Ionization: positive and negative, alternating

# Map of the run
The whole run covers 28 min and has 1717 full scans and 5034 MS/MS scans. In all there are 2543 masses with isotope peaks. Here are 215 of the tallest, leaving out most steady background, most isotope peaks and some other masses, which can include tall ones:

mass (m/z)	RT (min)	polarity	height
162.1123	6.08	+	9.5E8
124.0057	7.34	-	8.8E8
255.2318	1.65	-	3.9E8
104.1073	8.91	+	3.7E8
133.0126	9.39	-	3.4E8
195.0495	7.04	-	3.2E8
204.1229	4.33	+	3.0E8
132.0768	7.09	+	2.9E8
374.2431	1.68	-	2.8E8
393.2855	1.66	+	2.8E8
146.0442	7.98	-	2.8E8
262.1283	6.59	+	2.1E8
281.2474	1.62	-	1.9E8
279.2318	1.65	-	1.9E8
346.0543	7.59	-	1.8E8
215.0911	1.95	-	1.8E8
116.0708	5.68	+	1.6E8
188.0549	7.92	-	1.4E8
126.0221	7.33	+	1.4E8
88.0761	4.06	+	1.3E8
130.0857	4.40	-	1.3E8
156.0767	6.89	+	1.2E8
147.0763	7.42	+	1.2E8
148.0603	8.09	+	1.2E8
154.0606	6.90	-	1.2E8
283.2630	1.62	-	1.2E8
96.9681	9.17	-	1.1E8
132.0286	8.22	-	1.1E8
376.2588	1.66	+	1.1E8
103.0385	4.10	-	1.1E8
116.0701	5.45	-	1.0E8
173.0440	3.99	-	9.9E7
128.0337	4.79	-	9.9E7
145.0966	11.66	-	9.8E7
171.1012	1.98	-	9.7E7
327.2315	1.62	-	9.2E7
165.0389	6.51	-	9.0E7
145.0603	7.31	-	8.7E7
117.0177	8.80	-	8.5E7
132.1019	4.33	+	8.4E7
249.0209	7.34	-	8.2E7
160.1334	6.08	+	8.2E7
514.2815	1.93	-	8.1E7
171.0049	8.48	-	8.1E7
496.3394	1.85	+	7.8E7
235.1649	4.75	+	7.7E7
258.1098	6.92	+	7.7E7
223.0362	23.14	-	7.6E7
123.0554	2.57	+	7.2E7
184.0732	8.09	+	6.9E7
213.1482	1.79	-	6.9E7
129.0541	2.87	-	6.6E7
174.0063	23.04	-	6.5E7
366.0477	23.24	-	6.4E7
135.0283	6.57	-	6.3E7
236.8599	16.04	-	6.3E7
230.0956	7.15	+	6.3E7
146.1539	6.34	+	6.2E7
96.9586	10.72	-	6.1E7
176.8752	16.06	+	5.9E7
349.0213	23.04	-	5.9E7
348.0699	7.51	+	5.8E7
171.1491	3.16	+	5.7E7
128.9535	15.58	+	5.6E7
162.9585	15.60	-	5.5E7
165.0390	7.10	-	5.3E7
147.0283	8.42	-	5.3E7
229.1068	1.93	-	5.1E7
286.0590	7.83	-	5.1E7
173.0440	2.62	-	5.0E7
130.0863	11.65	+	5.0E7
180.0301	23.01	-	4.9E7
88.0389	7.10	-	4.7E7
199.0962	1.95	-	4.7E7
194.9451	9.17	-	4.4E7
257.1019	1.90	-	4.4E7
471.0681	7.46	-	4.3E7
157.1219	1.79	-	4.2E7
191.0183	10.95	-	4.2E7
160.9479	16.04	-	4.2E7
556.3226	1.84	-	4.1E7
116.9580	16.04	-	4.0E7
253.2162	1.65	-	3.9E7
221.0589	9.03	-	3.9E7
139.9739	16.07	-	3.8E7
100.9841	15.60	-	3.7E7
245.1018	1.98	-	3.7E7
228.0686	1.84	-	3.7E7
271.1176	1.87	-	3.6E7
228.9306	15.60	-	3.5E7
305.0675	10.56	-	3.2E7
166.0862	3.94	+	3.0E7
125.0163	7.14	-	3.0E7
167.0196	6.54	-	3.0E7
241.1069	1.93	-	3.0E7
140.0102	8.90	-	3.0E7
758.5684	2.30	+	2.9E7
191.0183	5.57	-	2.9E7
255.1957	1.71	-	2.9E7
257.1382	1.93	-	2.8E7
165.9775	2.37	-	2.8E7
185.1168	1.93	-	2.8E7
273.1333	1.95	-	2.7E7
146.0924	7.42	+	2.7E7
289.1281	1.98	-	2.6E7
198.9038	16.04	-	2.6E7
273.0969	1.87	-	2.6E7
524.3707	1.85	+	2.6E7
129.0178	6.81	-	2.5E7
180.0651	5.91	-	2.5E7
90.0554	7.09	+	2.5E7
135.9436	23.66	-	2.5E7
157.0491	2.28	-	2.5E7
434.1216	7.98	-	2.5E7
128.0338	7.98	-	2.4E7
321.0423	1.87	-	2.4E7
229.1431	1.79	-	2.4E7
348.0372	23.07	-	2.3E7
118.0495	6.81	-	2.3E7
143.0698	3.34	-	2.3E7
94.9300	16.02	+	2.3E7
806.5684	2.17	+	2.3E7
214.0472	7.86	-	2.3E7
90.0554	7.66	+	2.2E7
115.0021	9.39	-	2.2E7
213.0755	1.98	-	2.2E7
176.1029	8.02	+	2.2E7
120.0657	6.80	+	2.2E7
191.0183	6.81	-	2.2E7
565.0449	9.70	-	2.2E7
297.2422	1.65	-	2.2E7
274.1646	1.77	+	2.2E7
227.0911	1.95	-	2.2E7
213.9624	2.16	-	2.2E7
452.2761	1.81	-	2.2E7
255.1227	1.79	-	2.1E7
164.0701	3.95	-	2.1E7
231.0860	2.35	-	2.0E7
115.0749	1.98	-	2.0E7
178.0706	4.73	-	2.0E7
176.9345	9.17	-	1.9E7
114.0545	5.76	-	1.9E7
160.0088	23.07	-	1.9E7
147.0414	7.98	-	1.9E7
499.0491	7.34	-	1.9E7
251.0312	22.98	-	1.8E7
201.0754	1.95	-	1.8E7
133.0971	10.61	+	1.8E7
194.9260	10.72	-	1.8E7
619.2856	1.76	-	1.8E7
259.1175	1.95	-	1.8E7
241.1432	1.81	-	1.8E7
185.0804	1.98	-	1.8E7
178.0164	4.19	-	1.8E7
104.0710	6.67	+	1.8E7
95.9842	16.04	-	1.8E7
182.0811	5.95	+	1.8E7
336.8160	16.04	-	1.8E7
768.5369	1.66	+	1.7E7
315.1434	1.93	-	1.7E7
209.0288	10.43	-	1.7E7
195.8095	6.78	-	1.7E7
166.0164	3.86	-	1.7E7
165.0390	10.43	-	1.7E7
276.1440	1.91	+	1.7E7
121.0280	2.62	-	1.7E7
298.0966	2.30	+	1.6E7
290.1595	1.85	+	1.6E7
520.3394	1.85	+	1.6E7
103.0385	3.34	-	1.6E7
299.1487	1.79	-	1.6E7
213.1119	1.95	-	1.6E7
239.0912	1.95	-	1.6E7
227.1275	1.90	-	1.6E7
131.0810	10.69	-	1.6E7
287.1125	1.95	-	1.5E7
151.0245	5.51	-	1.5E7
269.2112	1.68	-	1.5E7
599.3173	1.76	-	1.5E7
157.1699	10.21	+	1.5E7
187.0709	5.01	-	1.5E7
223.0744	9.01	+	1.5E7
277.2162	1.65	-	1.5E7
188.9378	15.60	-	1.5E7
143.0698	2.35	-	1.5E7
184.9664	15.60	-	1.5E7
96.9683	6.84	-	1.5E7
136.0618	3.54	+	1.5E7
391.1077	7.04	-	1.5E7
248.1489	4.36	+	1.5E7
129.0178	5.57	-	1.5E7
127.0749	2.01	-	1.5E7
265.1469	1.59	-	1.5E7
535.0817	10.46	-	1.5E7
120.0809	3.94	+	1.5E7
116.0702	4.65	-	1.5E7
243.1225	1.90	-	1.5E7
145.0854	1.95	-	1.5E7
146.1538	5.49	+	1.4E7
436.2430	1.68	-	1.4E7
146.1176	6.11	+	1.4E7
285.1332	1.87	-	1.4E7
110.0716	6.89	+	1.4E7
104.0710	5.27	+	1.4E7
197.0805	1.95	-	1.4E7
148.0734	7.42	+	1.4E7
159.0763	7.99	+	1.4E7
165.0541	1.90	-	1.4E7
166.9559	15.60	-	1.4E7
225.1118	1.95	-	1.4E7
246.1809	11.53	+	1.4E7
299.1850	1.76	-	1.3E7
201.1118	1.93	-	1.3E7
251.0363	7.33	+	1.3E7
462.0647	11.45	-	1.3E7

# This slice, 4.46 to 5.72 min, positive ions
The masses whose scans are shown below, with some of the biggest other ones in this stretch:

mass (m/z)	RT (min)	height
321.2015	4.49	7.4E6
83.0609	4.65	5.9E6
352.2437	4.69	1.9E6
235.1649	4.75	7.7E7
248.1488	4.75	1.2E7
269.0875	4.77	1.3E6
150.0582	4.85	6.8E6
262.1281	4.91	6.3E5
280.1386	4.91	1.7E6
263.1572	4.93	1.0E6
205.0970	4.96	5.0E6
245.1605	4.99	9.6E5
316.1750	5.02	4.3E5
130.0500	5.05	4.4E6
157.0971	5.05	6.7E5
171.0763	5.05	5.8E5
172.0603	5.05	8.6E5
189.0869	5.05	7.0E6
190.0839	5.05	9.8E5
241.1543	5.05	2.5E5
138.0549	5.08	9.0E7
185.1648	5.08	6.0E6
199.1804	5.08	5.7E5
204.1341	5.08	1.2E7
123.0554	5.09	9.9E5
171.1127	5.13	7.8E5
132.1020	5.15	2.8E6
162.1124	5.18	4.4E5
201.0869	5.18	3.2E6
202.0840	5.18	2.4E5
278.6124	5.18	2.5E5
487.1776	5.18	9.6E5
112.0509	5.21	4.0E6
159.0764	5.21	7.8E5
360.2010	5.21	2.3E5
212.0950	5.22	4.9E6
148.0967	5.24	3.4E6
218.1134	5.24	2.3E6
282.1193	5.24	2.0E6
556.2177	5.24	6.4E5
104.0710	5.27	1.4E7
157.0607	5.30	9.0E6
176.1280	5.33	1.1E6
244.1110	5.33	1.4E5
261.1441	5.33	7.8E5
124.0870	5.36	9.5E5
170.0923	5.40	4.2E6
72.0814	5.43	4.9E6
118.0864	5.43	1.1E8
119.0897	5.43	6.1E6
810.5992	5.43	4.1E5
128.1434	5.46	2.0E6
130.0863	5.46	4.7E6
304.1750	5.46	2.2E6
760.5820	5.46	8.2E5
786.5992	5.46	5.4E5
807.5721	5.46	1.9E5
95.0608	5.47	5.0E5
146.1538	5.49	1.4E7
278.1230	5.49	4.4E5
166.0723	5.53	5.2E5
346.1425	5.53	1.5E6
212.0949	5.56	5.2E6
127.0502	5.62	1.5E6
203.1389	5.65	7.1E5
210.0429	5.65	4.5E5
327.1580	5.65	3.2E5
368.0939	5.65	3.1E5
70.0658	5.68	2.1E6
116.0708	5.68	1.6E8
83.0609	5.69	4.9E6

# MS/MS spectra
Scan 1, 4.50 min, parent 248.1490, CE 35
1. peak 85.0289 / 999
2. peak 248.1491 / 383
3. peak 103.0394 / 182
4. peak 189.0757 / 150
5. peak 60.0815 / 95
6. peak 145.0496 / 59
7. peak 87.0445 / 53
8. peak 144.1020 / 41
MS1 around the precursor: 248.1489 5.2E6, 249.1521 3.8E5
[M+H]+ of CAR 4:0;O, C11H21NO5; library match, given at the level the spectrum supports. Belongs to acylcarnitine.
Fragment ions:
  m/z 248.1491 C11H22NO5+ (precursor)
  m/z 189.0757 C8H13O5+ (C3H9N lost)
  m/z 144.1020 C7H14NO2+ (C4H8O3 lost)
  m/z 103.0394 C4H7O3+ (C7H15NO2 lost)
  m/z 85.0289 C4H5O2+ (C7H17NO3 lost)
  m/z 60.0815 C3H10N+ (C8H12O5 lost)

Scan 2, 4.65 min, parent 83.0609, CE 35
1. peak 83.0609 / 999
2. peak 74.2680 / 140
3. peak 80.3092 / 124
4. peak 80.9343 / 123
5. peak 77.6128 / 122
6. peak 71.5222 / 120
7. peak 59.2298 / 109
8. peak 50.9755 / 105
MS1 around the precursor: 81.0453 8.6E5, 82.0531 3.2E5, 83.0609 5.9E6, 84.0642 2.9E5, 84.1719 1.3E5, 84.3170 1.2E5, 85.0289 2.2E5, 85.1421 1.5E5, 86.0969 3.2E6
Ion formula C4H7N2+; adduct and structure open. Possibly formed in the source.

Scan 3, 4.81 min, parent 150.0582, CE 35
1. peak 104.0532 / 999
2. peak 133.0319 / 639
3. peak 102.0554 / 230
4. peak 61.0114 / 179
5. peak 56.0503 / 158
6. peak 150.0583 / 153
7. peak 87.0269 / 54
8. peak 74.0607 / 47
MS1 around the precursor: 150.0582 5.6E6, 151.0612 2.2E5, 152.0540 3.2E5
Neutral formula C5H11NO2S ([M+H]+); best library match Methionine, SMILES CSCCC(N)C(=O)O.
Fragment ions:
  m/z 150.0583 C5H12NO2S+ (precursor)
  m/z 133.0319 C5H9O2S+ (NH3 lost)
  m/z 104.0532 C4H10NS+ (CH2O2 lost)
  m/z 102.0554 C4H8NO2+ (CH4S lost)
  m/z 87.0269 C4H7S+ (CH5NO2 lost)
  m/z 74.0607 C3H8NO+ (C2H4OS lost)
  m/z 61.0114 C2H5S+ (C3H7NO2 lost)
  m/z 56.0503 C3H6N+ (C2H6O2S lost)

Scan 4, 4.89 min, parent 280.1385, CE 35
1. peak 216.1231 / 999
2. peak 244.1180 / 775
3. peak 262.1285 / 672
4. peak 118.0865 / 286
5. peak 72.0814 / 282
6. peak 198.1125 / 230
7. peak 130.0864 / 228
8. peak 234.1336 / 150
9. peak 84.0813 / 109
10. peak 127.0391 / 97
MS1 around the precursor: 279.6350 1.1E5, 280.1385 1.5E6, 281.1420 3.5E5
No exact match. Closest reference: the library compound, CC(C)(C)C(N)C(=O)OCC(=O)C(O)C(O)C(O)CO ([M+H]+ 294.1547), shifted by -14.0157 (-CH2). (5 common, 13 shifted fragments) That gives C11H21NO7 ([M+H]+). Reads as one CH2 fewer (demethylated form or lower homolog). The scaffold is a hypothesis.
Fragment ions:
  m/z 262.1285 C11H20NO6+ (H2O lost)
  m/z 244.1180 C11H18NO5+ (2 H2O lost)
  m/z 234.1336 C10H20NO5+ (CH2O2 lost)
  m/z 216.1231 C10H18NO4+ (CH2O2 + H2O lost)
  m/z 198.1125 C10H16NO3+
  m/z 130.0864 C6H12NO2+ (C5H10O5 lost)
  m/z 118.0865 C5H12NO2+ (C6H10O5 lost)
  m/z 84.0813 C5H10N+ (C6H12O7 lost)
  m/z 72.0814 C4H10N+

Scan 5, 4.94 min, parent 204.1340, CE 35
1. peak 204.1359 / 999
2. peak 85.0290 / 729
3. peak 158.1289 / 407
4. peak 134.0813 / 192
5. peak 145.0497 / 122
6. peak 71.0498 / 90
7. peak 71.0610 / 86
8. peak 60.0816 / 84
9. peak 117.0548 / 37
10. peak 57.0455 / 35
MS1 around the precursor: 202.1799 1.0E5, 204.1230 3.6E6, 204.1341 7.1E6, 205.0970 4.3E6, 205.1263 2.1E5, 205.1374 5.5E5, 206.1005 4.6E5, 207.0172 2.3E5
Best ion formula, uncertain: C8H18N3O3+. Confidence 0.58.
Fragment ions:
  m/z 204.1359 C8H18N3O3+ (precursor)
  m/z 158.1289 C7H16N3O+ (CH2O2 lost)
  m/z 134.0813 C5H12NO3+ (C3H6N2 lost)
  m/z 117.0548 C5H9O3+ (C3H9N3 lost)
  m/z 85.0290 C4H5O2+ (C4H13N3O lost)
  m/z 71.0610 C3H7N2+ (C5H11NO3 lost)
  m/z 71.0498 C4H7O+ (C4H11N3O2 lost)
  m/z 60.0816 C3H10N+ (C5H8N2O3 lost)
  m/z 57.0455 C2H5N2+ (C6H13NO3 lost)

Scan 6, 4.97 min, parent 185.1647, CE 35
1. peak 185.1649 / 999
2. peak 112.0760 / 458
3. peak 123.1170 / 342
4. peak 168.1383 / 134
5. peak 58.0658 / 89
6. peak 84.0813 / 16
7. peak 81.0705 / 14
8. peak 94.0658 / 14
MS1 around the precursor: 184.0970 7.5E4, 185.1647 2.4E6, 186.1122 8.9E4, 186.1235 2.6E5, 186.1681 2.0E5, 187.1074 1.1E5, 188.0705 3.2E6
Ion formula C10H21N2O+; adduct and structure open. Confidence 1.00.
Fragment ions:
  m/z 185.1649 C10H21N2O+ (precursor)
  m/z 168.1383 C10H18NO+ (NH3 lost)
  m/z 123.1170 C9H15+ (CH6N2O lost)
  m/z 112.0760 C6H10NO+ (C4H11N lost)
  m/z 58.0658 C3H8N+ (C7H13NO lost)

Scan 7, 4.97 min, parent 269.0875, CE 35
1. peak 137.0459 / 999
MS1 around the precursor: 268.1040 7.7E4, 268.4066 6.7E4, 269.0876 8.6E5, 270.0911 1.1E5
Likely Inosine, O=c1nc[nH]c2c1ncn2C1OC(CO)C(O)C1O (C10H12N4O5, [M+H]+). Confidence 0.75.
Structure candidates for C10H12N4O5 [M+H]+, most likely first:
  Inosine, O=c1nc[nH]c2c1ncn2C1OC(CO)C(O)C1O, p=0.75
  Allopurinol riboside, OCC1OC(n2ncc3c(O)ncnc32)C(O)C1O, p=0.09
  none of these, p=0.16
Fragment ions:
  m/z 137.0459 C5H5N4O+ (*n1cnc2c(=O)nc[nH]c21)

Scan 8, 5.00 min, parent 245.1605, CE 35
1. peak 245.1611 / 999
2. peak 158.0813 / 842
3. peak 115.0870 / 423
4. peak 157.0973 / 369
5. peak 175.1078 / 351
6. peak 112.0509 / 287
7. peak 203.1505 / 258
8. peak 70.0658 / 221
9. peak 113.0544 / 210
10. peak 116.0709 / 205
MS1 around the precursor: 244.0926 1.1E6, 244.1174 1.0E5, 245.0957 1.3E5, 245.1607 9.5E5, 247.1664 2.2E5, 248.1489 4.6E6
Ion C10H21N4O3+, likely [M+H]+ of C10H20N4O3; structure open. Confidence 0.97.
Structure candidates for C10H20N4O3 [M+H]+, most likely first:
  CN=C(NC)NCCCC(NC(C)=O)C(=O)O (in silico), p=0.23
  none of these, p=0.77
Fragment ions:
  m/z 245.1611 C10H21N4O3+ (precursor)
  m/z 203.1505 C8H19N4O2+ (C2H2O lost)
  m/z 175.1078 C7H15N2O3+ (C3H6N2 lost)
  m/z 158.0813 C7H12NO3+ (C3H9N3 lost)
  m/z 157.0973 C7H13N2O2+ (C3H8N2O lost)
  m/z 116.0709 C5H10NO2+ (C5H11N3O lost)
  m/z 115.0870 C5H11N2O+ (C5H10N2O2 lost)
  m/z 112.0509 C4H6N3O+ (C6H15NO2 lost)
  m/z 70.0658 C4H8N+ (C6H13N3O3 lost)

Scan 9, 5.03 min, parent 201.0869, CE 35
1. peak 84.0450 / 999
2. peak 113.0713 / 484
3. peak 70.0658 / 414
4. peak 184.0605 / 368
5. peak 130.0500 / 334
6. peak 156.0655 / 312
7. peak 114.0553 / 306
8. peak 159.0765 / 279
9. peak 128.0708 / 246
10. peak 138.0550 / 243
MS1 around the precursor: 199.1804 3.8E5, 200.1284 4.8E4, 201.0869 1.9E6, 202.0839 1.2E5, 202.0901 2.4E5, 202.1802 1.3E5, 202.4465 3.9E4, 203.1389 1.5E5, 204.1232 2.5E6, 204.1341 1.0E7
Ion formula C8H13N2O4+; adduct and structure open. Confidence 0.99. Likely class: Carboxylic acids and derivatives.
Fragment ions:
  m/z 184.0605 C8H10NO4+ (NH3 lost)
  m/z 159.0765 C6H11N2O3+ (C2H2O lost)
  m/z 156.0655 C7H10NO3+ (CH3NO lost)
  m/z 138.0550 C7H8NO2+ (CH5NO2 lost)
  m/z 130.0500 C5H8NO3+ (C3H5NO lost)
  m/z 128.0708 C6H10NO2+ (C2H3NO2 lost)
  m/z 114.0553 C5H8NO2+ (C3H5NO2 lost)
  m/z 113.0713 C5H9N2O+ (C3H4O3 lost)
  m/z 84.0450 C4H6NO+ (C4H7NO3 lost)
  m/z 70.0658 C4H8N+ (C4H5NO4 lost)

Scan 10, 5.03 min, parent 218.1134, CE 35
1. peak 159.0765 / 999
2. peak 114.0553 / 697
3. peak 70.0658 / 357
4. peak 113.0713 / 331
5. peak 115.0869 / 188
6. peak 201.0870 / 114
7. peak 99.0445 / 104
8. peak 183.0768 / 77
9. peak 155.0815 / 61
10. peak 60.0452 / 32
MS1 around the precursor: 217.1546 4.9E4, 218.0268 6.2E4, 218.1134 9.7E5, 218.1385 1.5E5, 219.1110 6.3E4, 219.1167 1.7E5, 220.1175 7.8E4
[M+H]+, C8H15N3O4, CC(=O)NC(CCCNC(N)=O)C(=O)O, Acetylcitrulline [level 2]. Compound class: Organic acids and derivatives > Carboxylic acids and derivatives.
Fragment ions:
  m/z 201.0870 C8H13N2O4+ (NH3 lost)
  m/z 183.0768 C8H11N2O3+ (H2O + NH3 lost)
  m/z 159.0765 C6H11N2O3+ (*C(CCCNC(N)=O)C(=O)O)
  m/z 155.0815 C7H11N2O2+ (CH5NO2 lost)
  m/z 115.0869 C5H11N2O+ (C3H5NO3 lost)
  m/z 114.0553 C5H8NO2+ (C3H8N2O2 lost)
  m/z 113.0713 C5H9N2O+ (C3H7NO3 lost)
  m/z 70.0658 C4H8N+ (C4H8N2O4 lost)
  m/z 60.0452 C2H6NO+ (C6H10N2O3 lost)

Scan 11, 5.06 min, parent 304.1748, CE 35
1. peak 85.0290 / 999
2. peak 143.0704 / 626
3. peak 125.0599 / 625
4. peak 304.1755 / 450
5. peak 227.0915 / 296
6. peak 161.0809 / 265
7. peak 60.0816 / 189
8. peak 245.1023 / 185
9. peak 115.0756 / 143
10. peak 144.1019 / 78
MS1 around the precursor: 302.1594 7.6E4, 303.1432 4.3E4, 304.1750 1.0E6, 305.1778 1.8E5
Fragments are those of a acylcarnitine. Mass fits CAR 7:1;O2, C14H25NO6, as [M+H]+.
Fragment ions:
  m/z 304.1755 C14H26NO6+ (precursor)
  m/z 245.1023 C11H17O6+ (C3H9N lost)
  m/z 227.0915 C11H15O5+
  m/z 161.0809 C7H13O4+ (C7H13NO2 lost)
  m/z 144.1019 C7H14NO2+ (C7H12O4 lost)
  m/z 143.0704 C7H11O3+ (C7H15NO3 lost)
  m/z 125.0599 C7H9O2+ (C7H17NO4 lost)
  m/z 115.0756 C6H11O2+ (C8H15NO4 lost)
  m/z 85.0290 C4H5O2+
  m/z 60.0816 C3H10N+

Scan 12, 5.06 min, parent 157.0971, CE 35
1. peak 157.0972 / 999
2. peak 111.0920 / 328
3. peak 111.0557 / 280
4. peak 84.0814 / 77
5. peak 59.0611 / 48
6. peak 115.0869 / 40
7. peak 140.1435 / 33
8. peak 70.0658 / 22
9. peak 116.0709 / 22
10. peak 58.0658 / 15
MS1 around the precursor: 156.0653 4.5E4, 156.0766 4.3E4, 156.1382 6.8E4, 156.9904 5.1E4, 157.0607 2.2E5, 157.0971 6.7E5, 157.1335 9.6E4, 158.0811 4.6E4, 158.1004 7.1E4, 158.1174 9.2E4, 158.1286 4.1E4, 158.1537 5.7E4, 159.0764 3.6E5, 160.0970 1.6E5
Comes out with scan 8, whose fragments include this mass, so it may be a piece formed before the scan. From this scan alone: Ion formula C7H13N2O2+; adduct and structure open. Confidence 0.99. Likely class: Carboxylic acids and derivatives. Possibly formed in the source.
Fragment ions:
  m/z 157.0972 C7H13N2O2+ (precursor)
  m/z 116.0709 C5H10NO2+ (C2H3N lost)
  m/z 115.0869 C5H11N2O+ (C2H2O lost)
  m/z 111.0920 C6H11N2+ (CH2O2 lost)
  m/z 111.0557 C5H7N2O+ (C2H6O lost)
  m/z 84.0814 C5H10N+ (C2H3NO2 lost)
  m/z 70.0658 C4H8N+ (C3H5NO2 lost)
  m/z 59.0611 C2H7N2+ (C5H6O2 lost)
  m/z 58.0658 C3H8N+ (C4H5NO2 lost)

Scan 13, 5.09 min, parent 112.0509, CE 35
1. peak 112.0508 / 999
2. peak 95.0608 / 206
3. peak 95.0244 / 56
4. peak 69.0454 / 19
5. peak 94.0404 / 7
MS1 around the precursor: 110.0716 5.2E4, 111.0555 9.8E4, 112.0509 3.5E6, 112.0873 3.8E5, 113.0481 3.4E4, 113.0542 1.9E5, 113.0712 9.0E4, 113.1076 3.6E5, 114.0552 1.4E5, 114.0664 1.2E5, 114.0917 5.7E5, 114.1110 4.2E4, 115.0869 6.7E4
Ion formula C4H6N3O+; adduct and structure open.

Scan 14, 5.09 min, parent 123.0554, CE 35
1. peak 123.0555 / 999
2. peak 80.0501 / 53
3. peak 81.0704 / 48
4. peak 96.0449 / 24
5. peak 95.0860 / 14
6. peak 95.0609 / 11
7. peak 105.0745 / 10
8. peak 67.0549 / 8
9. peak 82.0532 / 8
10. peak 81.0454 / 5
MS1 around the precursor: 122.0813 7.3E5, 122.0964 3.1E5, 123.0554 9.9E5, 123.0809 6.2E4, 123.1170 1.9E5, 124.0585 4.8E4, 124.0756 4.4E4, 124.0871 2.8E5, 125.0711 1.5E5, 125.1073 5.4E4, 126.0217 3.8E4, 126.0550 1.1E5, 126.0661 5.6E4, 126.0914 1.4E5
Tentatively Nicotinamide, NC(=O)c1cccnc1 or a related isomer (C6H6N2O, [M+H]+). Confidence 0.60. Likely class: Pyridines and derivatives.
Structure candidates for C6H6N2O [M+H]+, most likely first:
  Nicotinamide, NC(=O)c1cccnc1, p=0.43
  Isonicotinamide, NC(=O)c1ccncc1, p=0.05
  none of these, p=0.52
Fragment ions:
  m/z 123.0555 C6H7N2O+ (precursor)
  m/z 96.0449 C5H6NO+ (HCN lost)
  m/z 95.0609 C5H7N2+ (CO lost)
  m/z 81.0454 C4H5N2+ (C2H2O lost)
  m/z 80.0501 C5H6N+ (HNCO lost)
  m/z 67.0549 C5H7+ (CN2O lost)

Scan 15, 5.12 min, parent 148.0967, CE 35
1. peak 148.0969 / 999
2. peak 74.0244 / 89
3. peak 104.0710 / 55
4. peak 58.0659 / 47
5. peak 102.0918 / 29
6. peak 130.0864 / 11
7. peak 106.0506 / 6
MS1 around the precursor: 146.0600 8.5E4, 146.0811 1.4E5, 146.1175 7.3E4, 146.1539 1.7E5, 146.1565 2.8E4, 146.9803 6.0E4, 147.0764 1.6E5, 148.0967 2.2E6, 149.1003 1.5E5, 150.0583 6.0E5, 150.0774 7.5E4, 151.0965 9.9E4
Ion formula C6H14NO3+; adduct and structure open. Confidence 1.00. Likely class: Carboxylic acids and derivatives.
Fragment ions:
  m/z 148.0969 C6H14NO3+ (precursor)
  m/z 130.0864 C6H12NO2+ (H2O lost)
  m/z 106.0506 C3H8NO3+ (C3H6 lost)
  m/z 104.0710 C4H10NO2+ (C2H4O lost)
  m/z 102.0918 C5H12NO+ (CH2O2 lost)
  m/z 74.0244 C2H4NO2+ (C4H10O lost)
  m/z 58.0659 C3H8N+ (C3H6O3 lost)

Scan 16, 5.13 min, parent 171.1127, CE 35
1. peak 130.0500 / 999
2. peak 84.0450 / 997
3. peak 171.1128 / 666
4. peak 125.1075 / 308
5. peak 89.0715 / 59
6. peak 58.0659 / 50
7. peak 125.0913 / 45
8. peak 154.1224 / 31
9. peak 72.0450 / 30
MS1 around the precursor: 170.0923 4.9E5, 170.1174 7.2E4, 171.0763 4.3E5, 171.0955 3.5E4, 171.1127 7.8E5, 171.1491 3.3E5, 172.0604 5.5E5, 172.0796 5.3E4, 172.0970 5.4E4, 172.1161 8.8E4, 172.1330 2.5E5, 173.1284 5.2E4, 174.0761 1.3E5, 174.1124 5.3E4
Ion formula C8H15N2O2+; adduct and structure open. Confidence 0.99. Likely class: Carboxylic acids and derivatives. The spectrum may be mixed.
Fragment ions:
  m/z 171.1128 C8H15N2O2+ (precursor)
  m/z 125.1075 C7H13N2+ (CH2O2 lost)
  m/z 89.0715 C3H9N2O+ (C5H6O lost)
  m/z 84.0450 C4H6NO+ (C4H9NO lost)
  m/z 58.0659 C3H8N+ (C5H7NO2 lost)

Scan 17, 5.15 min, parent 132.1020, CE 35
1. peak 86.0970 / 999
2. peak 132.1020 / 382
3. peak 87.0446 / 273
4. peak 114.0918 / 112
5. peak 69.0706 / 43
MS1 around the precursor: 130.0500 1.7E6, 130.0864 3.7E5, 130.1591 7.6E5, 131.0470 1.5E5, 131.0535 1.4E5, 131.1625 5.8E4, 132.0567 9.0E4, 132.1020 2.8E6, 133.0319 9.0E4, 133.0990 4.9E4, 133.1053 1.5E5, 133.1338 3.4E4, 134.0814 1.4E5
Ion C6H14NO2+, likely [M+H]+ of C6H13NO2; structure open. Confidence 0.87.
Fragment ions:
  m/z 132.1020 C6H14NO2+ (precursor)
  m/z 114.0918 C6H12NO+ (H2O lost)
  m/z 87.0446 C4H7O2+ (C2H7N lost)
  m/z 86.0970 C5H12N+ (CH2O2 lost)
  m/z 69.0706 C5H9+ (CH5NO2 lost)

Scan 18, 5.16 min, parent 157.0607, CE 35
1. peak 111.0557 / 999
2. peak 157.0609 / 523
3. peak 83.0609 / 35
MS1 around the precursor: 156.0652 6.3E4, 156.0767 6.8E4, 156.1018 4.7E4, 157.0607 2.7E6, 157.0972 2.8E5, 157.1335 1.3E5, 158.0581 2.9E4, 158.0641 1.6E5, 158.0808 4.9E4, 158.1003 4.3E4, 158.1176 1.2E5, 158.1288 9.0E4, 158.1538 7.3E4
Likely O=C(O)C(O)Cc1c[nH]cn1 (C6H8N2O3, [M+H]+). Confidence 0.79. Likely class: Azoles.
Structure candidates for C6H8N2O3 [M+H]+, most likely first:
  O=C(O)C(O)Cc1c[nH]cn1, p=0.79
  none of these, p=0.21
Fragment ions:
  m/z 157.0609 C6H9N2O3+ (precursor)
  m/z 111.0557 C5H7N2O+ (CH2O2 lost)

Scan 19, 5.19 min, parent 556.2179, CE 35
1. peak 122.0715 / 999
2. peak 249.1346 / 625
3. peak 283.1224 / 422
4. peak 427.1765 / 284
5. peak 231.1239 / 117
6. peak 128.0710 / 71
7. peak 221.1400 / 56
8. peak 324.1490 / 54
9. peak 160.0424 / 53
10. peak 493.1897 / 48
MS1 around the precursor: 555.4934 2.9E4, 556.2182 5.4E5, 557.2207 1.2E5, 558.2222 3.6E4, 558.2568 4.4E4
Ion C22H34N7O8S+, likely [M+H]+ of C22H33N7O8S; structure open. Confidence 0.76.
Structure candidates for C22H33N7O8S [M+H]+, most likely first:
  CC(=C(CCO)SCC(NC(=O)CCC(N)C(=O)O)C(=O)NCC(=O)O)N(C=O)Cc1cnc(C)nc1N (in silico), p=0.13
  none of these, p=0.87
Fragment ions:
  m/z 493.1897 C21H29N6O6S+ (CH5NO2 lost)
  m/z 427.1765 C17H27N6O5S+ (C5H7NO3 lost)
  m/z 160.0424 C6H10NO2S+
  m/z 128.0710 C6H10NO2+
  m/z 122.0715 C6H8N3+

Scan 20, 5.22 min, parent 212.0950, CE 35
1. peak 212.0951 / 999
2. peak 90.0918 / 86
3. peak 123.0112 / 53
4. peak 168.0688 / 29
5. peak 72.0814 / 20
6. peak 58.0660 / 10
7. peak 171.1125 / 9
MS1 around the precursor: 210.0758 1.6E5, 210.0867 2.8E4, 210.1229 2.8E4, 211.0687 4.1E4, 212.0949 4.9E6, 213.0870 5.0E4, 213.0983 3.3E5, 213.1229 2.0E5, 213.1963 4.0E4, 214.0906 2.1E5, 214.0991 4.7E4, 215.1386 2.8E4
Ion formula C7H18NO4S+; adduct and structure open. Confidence 1.00. Likely class: Organic sulfonic acids and derivatives.
Fragment ions:
  m/z 212.0951 C7H18NO4S+ (precursor)
  m/z 168.0688 C5H14NO3S+ (C2H4O lost)
  m/z 123.0112 C3H7O3S+ (C4H11NO lost)
  m/z 90.0918 C4H12NO+ (C3H6O3S lost)
  m/z 72.0814 C4H10N+ (C3H8O4S lost)
  m/z 58.0660 C3H8N+ (C4H10O4S lost)

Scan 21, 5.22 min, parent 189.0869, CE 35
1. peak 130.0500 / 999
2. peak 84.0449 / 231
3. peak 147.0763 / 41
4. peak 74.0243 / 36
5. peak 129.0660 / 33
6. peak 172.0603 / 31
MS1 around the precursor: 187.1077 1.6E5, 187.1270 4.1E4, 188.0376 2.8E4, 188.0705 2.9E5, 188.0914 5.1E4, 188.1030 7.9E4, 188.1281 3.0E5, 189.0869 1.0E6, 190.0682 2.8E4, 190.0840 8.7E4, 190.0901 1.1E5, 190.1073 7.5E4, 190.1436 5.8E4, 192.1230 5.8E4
Neutral formula C7H12N2O4 ([M+H]+); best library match Aceglutamide, SMILES CC(=O)NC(CCC(N)=O)C(=O)O.
Fragment ions:
  m/z 172.0603 C7H10NO4+ (NH3 lost)
  m/z 147.0763 C5H11N2O3+ (C2H2O lost)
  m/z 130.0500 C5H8NO3+ (C2H5NO lost)
  m/z 129.0660 C5H9N2O2+ (C2H4O2 lost)
  m/z 84.0449 C4H6NO+ (C3H7NO3 lost)

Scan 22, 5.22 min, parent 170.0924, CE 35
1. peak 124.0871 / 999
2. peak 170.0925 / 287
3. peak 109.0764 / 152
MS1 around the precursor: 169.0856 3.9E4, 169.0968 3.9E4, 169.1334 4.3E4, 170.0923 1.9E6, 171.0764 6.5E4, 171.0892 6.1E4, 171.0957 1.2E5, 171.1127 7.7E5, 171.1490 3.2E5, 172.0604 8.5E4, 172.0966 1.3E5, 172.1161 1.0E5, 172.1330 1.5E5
Likely 1-Methyl-L-histidine, Cn1cnc(CC(N)C(=O)O)c1 (C7H11N3O2, [M+H]+). Confidence 0.79. Likely class: Carboxylic acids and derivatives.
Structure candidates for C7H11N3O2 [M+H]+, most likely first:
  1-Methyl-L-histidine, Cn1cnc(CC(N)C(=O)O)c1, p=0.79
  3-methylhistidine, Cn1cncc1CC(N)C(=O)O, p=0.04
  none of these, p=0.17
Fragment ions:
  m/z 170.0925 C7H12N3O2+ (precursor)
  m/z 124.0871 C6H10N3+ (CH2O2 lost)
  m/z 109.0764 C6H9N2+ (CH3NO2 lost)

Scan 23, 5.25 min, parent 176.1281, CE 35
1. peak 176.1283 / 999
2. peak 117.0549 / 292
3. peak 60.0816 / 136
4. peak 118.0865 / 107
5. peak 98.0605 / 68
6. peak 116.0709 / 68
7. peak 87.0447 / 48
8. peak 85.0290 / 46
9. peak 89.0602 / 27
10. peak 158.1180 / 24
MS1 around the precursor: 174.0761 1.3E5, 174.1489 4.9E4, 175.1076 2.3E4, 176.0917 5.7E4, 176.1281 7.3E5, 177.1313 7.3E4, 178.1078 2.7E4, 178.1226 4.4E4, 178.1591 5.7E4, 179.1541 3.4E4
Ion C8H18NO3+, likely [M]+ of C8H18NO3; structure open. Confidence 0.77.
Fragment ions:
  m/z 176.1283 C8H18NO3+ (precursor)
  m/z 158.1180 C8H16NO2+ (H2O lost)
  m/z 118.0865 C5H12NO2+ (C3H6O lost)
  m/z 117.0549 C5H9O3+ (C3H9N lost)
  m/z 116.0709 C5H10NO2+ (C3H8O lost)
  m/z 98.0605 C5H8NO+
  m/z 89.0602 C4H9O2+ (C4H9NO lost)
  m/z 87.0447 C4H7O2+ (C4H11NO lost)
  m/z 85.0290 C4H5O2+
  m/z 60.0816 C3H10N+ (C5H8O3 lost)

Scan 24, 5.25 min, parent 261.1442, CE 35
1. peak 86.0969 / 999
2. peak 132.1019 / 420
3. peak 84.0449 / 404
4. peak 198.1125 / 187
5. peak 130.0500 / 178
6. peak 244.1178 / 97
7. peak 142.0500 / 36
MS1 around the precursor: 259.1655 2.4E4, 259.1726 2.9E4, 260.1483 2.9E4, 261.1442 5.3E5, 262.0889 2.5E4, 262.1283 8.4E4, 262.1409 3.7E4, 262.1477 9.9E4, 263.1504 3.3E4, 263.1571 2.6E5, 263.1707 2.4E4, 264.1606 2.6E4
Neutral formula C11H20N2O5 ([M+H]+); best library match gamma-Glutamylleucine, SMILES CC(C)CC(NC(=O)CCC(N)C(=O)O)C(=O)O. Regioisomers cannot be ruled out by MS2.
Fragment ions:
  m/z 244.1178 C11H18NO5+ (NH3 lost)
  m/z 198.1125 C10H16NO3+ (CH5NO2 lost)
  m/z 142.0500 C6H8NO3+ (C5H13NO2 lost)
  m/z 132.1019 C6H14NO2+ (C5H7NO3 lost)
  m/z 130.0500 C5H8NO3+ (C6H13NO2 lost)
  m/z 86.0969 C5H12N+ (C6H9NO5 lost)
  m/z 84.0449 C4H6NO+ (C7H15NO4 lost)

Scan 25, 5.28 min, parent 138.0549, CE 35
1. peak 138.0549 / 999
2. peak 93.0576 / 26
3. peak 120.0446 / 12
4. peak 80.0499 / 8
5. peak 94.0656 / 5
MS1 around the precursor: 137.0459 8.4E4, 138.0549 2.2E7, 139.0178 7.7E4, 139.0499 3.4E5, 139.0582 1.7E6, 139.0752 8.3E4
Ion formula C7H8NO2+; adduct and structure open. Confidence 1.00.
Fragment ions:
  m/z 138.0549 C7H8NO2+ (precursor)
  m/z 120.0446 C7H6NO+ (H2O lost)
  m/z 94.0656 C6H8N+ (CO2 lost)
  m/z 80.0499 C5H6N+ (C2H2O2 lost)

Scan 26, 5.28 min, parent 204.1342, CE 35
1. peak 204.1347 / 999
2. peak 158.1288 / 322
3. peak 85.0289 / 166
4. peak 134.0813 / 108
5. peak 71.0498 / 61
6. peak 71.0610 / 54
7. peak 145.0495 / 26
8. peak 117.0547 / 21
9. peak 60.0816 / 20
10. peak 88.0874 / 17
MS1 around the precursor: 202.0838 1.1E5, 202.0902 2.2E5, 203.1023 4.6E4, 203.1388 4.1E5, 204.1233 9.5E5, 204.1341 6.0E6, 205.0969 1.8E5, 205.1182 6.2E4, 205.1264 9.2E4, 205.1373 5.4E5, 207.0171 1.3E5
Ion C8H18N3O3+, likely [M+H]+ of C8H17N3O3; structure open. Confidence 0.94.
Structure candidates for C8H17N3O3 [M+H]+, most likely first:
  CN=C(NC)NCCCC(O)C(=O)O (in silico), p=0.22
  none of these, p=0.78
Fragment ions:
  m/z 204.1347 C8H18N3O3+ (precursor)
  m/z 158.1288 C7H16N3O+ (CH2O2 lost)
  m/z 134.0813 C5H12NO3+ (C3H6N2 lost)
  m/z 117.0547 C5H9O3+ (C3H9N3 lost)
  m/z 88.0874 C3H10N3+ (C5H8O3 lost)
  m/z 85.0289 C4H5O2+ (C4H13N3O lost)
  m/z 71.0610 C3H7N2+ (C5H11NO3 lost)
  m/z 71.0498 C4H7O+ (C4H11N3O2 lost)
  m/z 60.0816 C3H10N+ (C5H8N2O3 lost)

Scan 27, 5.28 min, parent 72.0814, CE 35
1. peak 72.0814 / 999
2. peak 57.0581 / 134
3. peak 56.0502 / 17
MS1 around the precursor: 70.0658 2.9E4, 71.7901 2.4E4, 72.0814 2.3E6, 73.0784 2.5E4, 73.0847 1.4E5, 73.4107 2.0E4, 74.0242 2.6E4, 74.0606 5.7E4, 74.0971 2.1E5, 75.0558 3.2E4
Ion formula C4H10N+; adduct and structure open. Possibly formed in the source. Confidence 0.97.
Fragment ions:
  m/z 72.0814 C4H10N+ (precursor)
  m/z 56.0502 C3H6N+ (CH4 lost)

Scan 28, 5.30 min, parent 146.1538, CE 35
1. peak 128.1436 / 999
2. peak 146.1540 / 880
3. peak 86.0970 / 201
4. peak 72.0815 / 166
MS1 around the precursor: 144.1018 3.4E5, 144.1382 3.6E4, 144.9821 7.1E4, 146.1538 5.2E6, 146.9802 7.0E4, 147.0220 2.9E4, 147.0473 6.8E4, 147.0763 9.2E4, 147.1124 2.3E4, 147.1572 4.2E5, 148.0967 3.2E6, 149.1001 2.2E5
Ion C8H20NO+, likely [M+H]+ of C8H19NO; structure open. Confidence 0.99.
Structure candidates for C8H19NO [M+H]+, most likely first:
  1-(butylamino)butan-2-ol, CCCCNCC(O)CC, p=0.11
  3-(butylamino)butan-2-ol, CCCCNC(C)C(C)O, p=0.08
  none of these, p=0.81
Fragment ions:
  m/z 146.1540 C8H20NO+ (precursor)
  m/z 128.1436 C8H18N+ (H2O lost)
  m/z 86.0970 C5H12N+ (C3H8O lost)
  m/z 72.0815 C4H10N+ (C4H10O lost)

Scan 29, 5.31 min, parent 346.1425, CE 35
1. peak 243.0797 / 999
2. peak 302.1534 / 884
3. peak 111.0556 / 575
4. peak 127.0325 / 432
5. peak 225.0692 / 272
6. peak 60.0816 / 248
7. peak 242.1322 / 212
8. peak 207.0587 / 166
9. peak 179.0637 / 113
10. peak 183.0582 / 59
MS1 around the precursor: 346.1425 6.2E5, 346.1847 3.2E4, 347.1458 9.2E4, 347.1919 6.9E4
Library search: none. Candidate ion formulas, none certain: C14H24N3O5S+, score 0.19. Losses from the precursor: CO2 to 302.1534. By mass alone: 60.0816 C3H10N+.

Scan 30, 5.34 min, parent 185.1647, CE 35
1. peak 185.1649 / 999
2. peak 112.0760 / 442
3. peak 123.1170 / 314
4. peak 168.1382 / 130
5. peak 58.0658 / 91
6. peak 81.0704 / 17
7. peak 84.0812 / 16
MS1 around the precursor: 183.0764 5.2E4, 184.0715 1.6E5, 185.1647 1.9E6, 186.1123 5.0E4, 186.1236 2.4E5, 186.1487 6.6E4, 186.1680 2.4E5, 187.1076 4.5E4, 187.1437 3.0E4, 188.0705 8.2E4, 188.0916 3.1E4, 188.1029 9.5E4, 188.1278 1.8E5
Ion formula C10H21N2O+; adduct and structure open. Confidence 1.00.
Fragment ions:
  m/z 185.1649 C10H21N2O+ (precursor)
  m/z 168.1382 C10H18NO+ (NH3 lost)
  m/z 123.1170 C9H15+ (CH6N2O lost)
  m/z 112.0760 C6H10NO+ (C4H11N lost)
  m/z 58.0658 C3H8N+ (C7H13NO lost)

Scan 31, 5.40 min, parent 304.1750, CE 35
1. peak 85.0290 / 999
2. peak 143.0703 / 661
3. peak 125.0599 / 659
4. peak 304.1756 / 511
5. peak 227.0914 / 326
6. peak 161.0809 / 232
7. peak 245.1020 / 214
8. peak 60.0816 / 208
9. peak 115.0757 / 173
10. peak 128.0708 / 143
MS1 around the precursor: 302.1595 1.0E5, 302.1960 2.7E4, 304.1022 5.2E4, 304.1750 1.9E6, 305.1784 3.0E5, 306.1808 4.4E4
acylcarnitine; CAR 7:1;O2; C14H25NO6; [M+H]+.
Fragment ions:
  m/z 304.1756 C14H26NO6+ (precursor)
  m/z 245.1020 C11H17O6+ (C3H9N lost)
  m/z 227.0914 C11H15O5+
  m/z 161.0809 C7H13O4+ (C7H13NO2 lost)
  m/z 143.0703 C7H11O3+ (C7H15NO3 lost)
  m/z 128.0708 C6H10NO2+ (C8H16O4 lost)
  m/z 125.0599 C7H9O2+ (C7H17NO4 lost)
  m/z 115.0757 C6H11O2+ (C8H15NO4 lost)
  m/z 85.0290 C4H5O2+
  m/z 60.0816 C3H10N+

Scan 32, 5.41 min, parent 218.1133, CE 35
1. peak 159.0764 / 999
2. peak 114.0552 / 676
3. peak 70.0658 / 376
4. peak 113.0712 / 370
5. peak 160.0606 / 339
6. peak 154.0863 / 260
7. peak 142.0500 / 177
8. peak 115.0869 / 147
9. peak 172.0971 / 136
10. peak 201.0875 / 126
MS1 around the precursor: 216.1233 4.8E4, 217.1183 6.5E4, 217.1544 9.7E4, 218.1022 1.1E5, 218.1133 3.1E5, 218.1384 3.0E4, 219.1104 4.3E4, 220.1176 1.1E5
[M+H]+ of C8H15N3O4. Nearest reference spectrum Acetylcitrulline, CC(=O)NC(CCCNC(N)=O)C(=O)O; the fit is partial, so an isomer is as likely.
Fragment ions:
  m/z 201.0875 C8H13N2O4+ (NH3 lost)
  m/z 159.0764 C6H11N2O3+ (C2H5NO lost)
  m/z 115.0869 C5H11N2O+ (C3H5NO3 lost)
  m/z 114.0552 C5H8NO2+ (C3H8N2O2 lost)
  m/z 113.0712 C5H9N2O+ (C3H7NO3 lost)
  m/z 70.0658 C4H8N+ (C4H8N2O4 lost)

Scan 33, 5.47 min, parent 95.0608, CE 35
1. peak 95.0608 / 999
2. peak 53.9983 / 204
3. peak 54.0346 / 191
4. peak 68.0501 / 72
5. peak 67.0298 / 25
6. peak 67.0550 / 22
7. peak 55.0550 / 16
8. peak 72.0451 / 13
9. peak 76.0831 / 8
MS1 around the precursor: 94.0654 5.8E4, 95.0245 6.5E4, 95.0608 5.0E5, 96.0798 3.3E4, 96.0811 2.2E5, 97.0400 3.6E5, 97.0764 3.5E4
Ion formula C5H7N2+; adduct and structure open. Confidence 1.00.
Fragment ions:
  m/z 95.0608 C5H7N2+ (precursor)
  m/z 68.0501 C4H6N+ (HCN lost)
  m/z 67.0298 C3H3N2+ (C2H4 lost)
  m/z 55.0550 C4H7+ (CN2 lost)
  m/z 54.0346 C3H4N+ (C2H3N lost)

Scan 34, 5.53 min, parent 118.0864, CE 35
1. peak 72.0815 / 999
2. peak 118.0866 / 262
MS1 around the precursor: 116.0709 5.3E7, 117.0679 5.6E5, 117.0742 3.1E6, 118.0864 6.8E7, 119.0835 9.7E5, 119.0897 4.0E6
Ion formula C5H12NO2+; adduct and structure open. Confidence 0.99. Likely class: Carboxylic acids and derivatives.
Fragment ions:
  m/z 118.0866 C5H12NO2+ (precursor)
  m/z 72.0815 C4H10N+ (CH2O2 lost)

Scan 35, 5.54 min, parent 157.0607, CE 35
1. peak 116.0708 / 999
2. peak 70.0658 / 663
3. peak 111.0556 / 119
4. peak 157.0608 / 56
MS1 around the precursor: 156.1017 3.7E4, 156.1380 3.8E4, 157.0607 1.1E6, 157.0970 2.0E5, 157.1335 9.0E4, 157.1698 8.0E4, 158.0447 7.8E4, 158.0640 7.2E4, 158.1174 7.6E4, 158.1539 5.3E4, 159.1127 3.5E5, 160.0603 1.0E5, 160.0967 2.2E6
Best ion formula, uncertain: C6H9N2O3+. Much of the strong signal is not assigned to this ion.

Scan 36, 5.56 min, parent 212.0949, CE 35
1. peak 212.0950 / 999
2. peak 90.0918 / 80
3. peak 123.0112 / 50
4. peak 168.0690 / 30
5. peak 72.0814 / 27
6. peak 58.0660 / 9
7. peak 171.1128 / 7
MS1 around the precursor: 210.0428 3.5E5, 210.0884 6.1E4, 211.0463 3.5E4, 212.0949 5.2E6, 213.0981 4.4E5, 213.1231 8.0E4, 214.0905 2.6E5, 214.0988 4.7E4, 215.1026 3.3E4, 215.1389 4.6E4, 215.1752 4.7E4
Ion formula C7H18NO4S+; adduct and structure open. Confidence 1.00. Likely class: Organic sulfonic acids and derivatives.
Fragment ions:
  m/z 212.0950 C7H18NO4S+ (precursor)
  m/z 168.0690 C5H14NO3S+ (C2H4O lost)
  m/z 123.0112 C3H7O3S+ (C4H11NO lost)
  m/z 90.0918 C4H12NO+ (C3H6O3S lost)
  m/z 72.0814 C4H10N+ (C3H8O4S lost)
  m/z 58.0660 C3H8N+ (C4H10O4S lost)

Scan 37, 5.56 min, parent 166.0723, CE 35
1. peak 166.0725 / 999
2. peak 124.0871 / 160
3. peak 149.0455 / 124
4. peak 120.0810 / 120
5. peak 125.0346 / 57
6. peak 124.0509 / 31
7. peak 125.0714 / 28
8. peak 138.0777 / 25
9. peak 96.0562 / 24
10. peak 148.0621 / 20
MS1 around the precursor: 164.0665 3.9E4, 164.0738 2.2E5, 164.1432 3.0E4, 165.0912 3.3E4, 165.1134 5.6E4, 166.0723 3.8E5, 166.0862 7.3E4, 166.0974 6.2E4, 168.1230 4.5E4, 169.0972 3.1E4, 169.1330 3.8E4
Ion C6H8N5O+, likely [M+H]+ of C6H7N5O; structure open. Confidence 0.88.
Structure candidates for C6H7N5O [M+H]+, most likely first:
  2-amino-7,8-dihydro-3H-pteridin-4-one, Nc1nc2c(c(=O)[nH]1)N=CCN2, p=0.14
  Nc1nc(=O)c2[nH]cc(N)c2[nH]1 (in silico), p=0.03
  none of these, p=0.83
Fragment ions:
  m/z 166.0725 C6H8N5O+ (precursor)
  m/z 149.0455 C6H5N4O+ (NH3 lost)
  m/z 148.0621 C6H6N5+ (H2O lost)
  m/z 138.0777 C5H8N5+ (CO lost)
  m/z 124.0509 C5H6N3O+ (CH2N2 lost)
  m/z 96.0562 C4H6N3+ (C2H2N2O lost)

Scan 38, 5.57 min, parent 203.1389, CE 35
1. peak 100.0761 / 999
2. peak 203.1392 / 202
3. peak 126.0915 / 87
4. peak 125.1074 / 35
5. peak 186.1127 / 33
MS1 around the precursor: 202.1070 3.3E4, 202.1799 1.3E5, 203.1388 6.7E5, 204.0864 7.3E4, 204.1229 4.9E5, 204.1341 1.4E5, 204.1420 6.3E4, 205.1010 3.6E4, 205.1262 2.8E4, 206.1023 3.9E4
Tentatively N-Acetylisoputreanine, CC(=O)NCCCNCCCC(=O)O (C9H18N2O3, [M+H]+). Confidence 0.68. Likely class: Carboxylic acids and derivatives.
Structure candidates for C9H18N2O3 [M+H]+, most likely first:
  N-Acetylisoputreanine, CC(=O)NCCCNCCCC(=O)O, p=0.68
  none of these, p=0.32
Fragment ions:
  m/z 203.1392 C9H19N2O3+ (precursor)
  m/z 126.0915 C7H12NO+ (C2H7NO2 lost)
  m/z 100.0761 C5H10NO+ (C4H9NO2 lost)

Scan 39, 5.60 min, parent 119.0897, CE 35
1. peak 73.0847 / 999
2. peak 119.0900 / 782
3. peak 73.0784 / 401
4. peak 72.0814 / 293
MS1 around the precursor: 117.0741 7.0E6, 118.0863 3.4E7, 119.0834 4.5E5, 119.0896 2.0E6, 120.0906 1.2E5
Ion formula C5H12NO2+; adduct and structure open. The selected precursor is its M+1 isotope peak.

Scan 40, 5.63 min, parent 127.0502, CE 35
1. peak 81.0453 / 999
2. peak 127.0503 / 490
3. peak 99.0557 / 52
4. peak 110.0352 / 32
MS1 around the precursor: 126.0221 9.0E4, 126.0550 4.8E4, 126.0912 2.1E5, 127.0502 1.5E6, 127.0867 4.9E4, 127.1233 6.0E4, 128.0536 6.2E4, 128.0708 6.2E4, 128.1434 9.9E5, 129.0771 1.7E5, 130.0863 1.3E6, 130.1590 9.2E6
Tentatively 4-imidazoleacetic acid, O=C(O)Cc1cnc[nH]1 (C5H6N2O2, [M+H]+). Confidence 0.51.
Structure candidates for C5H6N2O2 [M+H]+, most likely first:
  4-imidazoleacetic acid, O=C(O)Cc1cnc[nH]1, p=0.51
  none of these, p=0.49
Fragment ions:
  m/z 127.0503 C5H7N2O2+ (precursor)
  m/z 99.0557 C4H7N2O+ (CO lost)
  m/z 81.0453 C4H5N2+ (CH2O2 lost)

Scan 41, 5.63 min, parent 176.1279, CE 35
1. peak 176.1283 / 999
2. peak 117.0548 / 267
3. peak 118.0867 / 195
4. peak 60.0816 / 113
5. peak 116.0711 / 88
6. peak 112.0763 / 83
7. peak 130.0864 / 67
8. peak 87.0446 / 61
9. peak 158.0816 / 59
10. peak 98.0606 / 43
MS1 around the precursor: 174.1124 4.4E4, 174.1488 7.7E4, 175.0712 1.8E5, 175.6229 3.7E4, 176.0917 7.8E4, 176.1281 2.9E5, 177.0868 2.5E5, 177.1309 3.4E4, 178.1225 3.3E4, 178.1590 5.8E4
Ion C8H18NO3+, likely [M]+ of C8H18NO3; structure open. Confidence 0.76.
Fragment ions:
  m/z 176.1283 C8H18NO3+ (precursor)
  m/z 130.0864 C6H12NO2+ (C2H6O lost)
  m/z 118.0867 C5H12NO2+ (C3H6O lost)
  m/z 117.0548 C5H9O3+ (C3H9N lost)
  m/z 116.0711 C5H10NO2+ (C3H8O lost)
  m/z 112.0763 C6H10NO+
  m/z 98.0606 C5H8NO+
  m/z 87.0446 C4H7O2+ (C4H11NO lost)
  m/z 60.0816 C3H10N+ (C5H8O3 lost)

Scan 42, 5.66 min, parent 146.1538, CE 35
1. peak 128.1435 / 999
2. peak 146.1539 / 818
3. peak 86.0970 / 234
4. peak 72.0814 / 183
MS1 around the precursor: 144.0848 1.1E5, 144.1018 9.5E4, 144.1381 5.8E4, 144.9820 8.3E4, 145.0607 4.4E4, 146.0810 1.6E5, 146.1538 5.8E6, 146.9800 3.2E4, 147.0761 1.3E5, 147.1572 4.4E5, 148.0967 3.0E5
Ion C8H20NO+, likely [M+H]+ of C8H19NO; structure open. Confidence 0.99. Likely class: Organonitrogen compounds.
Structure candidates for C8H19NO [M+H]+, most likely first:
  1-(butylamino)butan-2-ol, CCCCNCC(O)CC, p=0.11
  3-(butylamino)butan-2-ol, CCCCNC(C)C(C)O, p=0.08
  none of these, p=0.81
Fragment ions:
  m/z 146.1539 C8H20NO+ (precursor)
  m/z 128.1435 C8H18N+ (H2O lost)
  m/z 86.0970 C5H12N+ (C3H8O lost)
  m/z 72.0814 C4H10N+ (C4H10O lost)

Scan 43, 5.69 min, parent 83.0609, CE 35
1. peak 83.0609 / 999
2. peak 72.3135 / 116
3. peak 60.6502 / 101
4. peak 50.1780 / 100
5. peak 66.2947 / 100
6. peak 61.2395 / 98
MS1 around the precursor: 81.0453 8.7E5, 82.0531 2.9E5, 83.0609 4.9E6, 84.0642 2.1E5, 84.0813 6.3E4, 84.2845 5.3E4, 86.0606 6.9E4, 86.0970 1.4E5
Best ion formula, uncertain: C4H7N2+. Possibly formed in the source.

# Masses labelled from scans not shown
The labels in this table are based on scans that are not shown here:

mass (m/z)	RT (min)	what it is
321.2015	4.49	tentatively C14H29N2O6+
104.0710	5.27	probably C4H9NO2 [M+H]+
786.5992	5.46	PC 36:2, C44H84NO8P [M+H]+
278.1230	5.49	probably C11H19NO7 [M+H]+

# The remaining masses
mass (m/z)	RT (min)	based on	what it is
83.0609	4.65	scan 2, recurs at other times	probably C4H7N2+ (perhaps background, or a peak's tail)
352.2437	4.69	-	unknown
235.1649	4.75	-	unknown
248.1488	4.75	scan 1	putatively CAR 4:0;O, C11H21NO5 [M+H]+
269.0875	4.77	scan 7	likely Inosine, C10H12N4O5 [M+H]+
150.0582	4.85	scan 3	putatively Methionine, C5H11NO2S [M+H]+
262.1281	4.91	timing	probably [M+H-H2O]+ of the molecule that gives 280.1386 (C11H21NO7)
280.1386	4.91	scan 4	probably C11H21NO7 [M+H]+
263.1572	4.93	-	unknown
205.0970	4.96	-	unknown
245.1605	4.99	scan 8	probably C10H20N4O3 [M+H]+
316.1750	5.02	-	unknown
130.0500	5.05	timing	probably an in-source fragment of the molecule that gives 189.0869 (putatively Aceglutamide)
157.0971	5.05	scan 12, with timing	C7H13N2O2+, probably an in-source fragment of the molecule that gives 245.1605 (C10H20N4O3)
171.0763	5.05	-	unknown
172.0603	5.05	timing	probably [M+H-NH3]+ of the molecule that gives 189.0869 (putatively Aceglutamide)
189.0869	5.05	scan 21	putatively Aceglutamide, C7H12N2O4 [M+H]+
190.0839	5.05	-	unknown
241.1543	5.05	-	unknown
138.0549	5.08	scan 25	C7H8NO2+
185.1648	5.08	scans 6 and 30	C10H21N2O+
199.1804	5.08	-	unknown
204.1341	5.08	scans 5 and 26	probably C8H17N3O3 [M+H]+
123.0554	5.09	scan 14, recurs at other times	tentatively Nicotinamide or an isomer, C6H6N2O [M+H]+ (perhaps background, or a peak's tail)
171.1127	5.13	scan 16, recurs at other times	C8H15N2O2+ (the spectrum may be mixed) (perhaps background, or a peak's tail)
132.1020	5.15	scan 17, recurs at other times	probably C6H13NO2 [M+H]+ (perhaps background, or a peak's tail)
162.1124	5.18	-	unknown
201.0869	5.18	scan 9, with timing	probably [M+H-NH3]+ of the molecule that gives 218.1134 (putatively Acetylcitrulline)
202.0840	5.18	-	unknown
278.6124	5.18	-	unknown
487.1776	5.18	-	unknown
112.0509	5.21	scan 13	probably C4H6N3O+
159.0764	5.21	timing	probably an in-source fragment of the molecule that gives 218.1134 (putatively Acetylcitrulline)
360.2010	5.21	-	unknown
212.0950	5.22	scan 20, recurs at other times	C7H18NO4S+ (perhaps background, or a peak's tail)
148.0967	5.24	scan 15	C6H14NO3+
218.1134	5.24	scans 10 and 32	putatively Acetylcitrulline, C8H15N3O4 [M+H]+
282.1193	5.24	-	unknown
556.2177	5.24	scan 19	probably C22H33N7O8S [M+H]+
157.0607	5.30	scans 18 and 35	likely O=C(O)C(O)Cc1c[nH]cn1, C6H8N2O3 [M+H]+
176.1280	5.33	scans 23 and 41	probably C8H18NO3 [M]+
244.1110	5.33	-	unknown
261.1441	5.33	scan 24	putatively gamma-Glutamylleucine or an isomer, C11H20N2O5 [M+H]+
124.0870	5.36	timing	probably an in-source fragment of the molecule that gives 170.0923 (likely 1-Methyl-L-histidine)
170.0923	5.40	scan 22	likely 1-Methyl-L-histidine, C7H11N3O2 [M+H]+
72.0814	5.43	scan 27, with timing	C4H10N+, probably an in-source fragment of the molecule that gives 146.1538 (C8H19NO)
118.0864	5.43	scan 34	C5H12NO2+
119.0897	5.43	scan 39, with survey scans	probably an isotope peak of 118.0864
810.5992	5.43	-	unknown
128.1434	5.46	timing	probably [M+H-H2O]+ of the molecule that gives 146.1538 (C8H19NO)
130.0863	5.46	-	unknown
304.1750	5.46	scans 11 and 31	CAR 7:1;O2, C14H25NO6 [M+H]+
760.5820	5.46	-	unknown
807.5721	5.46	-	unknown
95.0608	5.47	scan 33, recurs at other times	C5H7N2+ (perhaps background, or a peak's tail)
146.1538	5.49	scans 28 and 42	probably C8H19NO [M+H]+
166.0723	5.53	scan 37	probably C6H7N5O [M+H]+
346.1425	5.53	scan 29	unknown
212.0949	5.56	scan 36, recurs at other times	C7H18NO4S+ (perhaps background, or a peak's tail)
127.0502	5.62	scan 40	tentatively 4-imidazoleacetic acid, C5H6N2O2 [M+H]+
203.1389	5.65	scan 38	tentatively N-Acetylisoputreanine, C9H18N2O3 [M+H]+
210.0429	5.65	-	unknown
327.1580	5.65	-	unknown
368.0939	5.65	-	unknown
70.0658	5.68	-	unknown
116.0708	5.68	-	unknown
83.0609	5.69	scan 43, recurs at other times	tentatively C4H7N2+ (perhaps background, or a peak's tail)

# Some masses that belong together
- At 4.91 min, 2 masses probably come from one molecule, C11H21NO7: 280.1386 [M+H]+ and 262.1281 [M+H-H2O]+.
- At 4.99 min, 2 masses probably come from one molecule, C10H20N4O3: 245.1605 [M+H]+ and 157.0971 fragment.
- At 5.05 min, 3 masses probably come from one molecule, putatively Aceglutamide (C7H12N2O4): 189.0869 [M+H]+, 172.0603 [M+H-NH3]+ and 130.0500 fragment.
- At 5.24 min, 3 masses probably come from one molecule, putatively Acetylcitrulline (C8H15N3O4): 218.1134 [M+H]+, 201.0869 [M+H-NH3]+ and 159.0764 fragment.
- At 5.40 min, 2 masses probably come from one molecule, likely 1-Methyl-L-histidine (C7H11N3O2): 170.0923 [M+H]+ and 124.0870 fragment.
- At 5.49 min, 3 masses probably come from one molecule, C8H19NO: 146.1538 [M+H]+, 128.1434 [M+H-H2O]+ and 72.0814 fragment.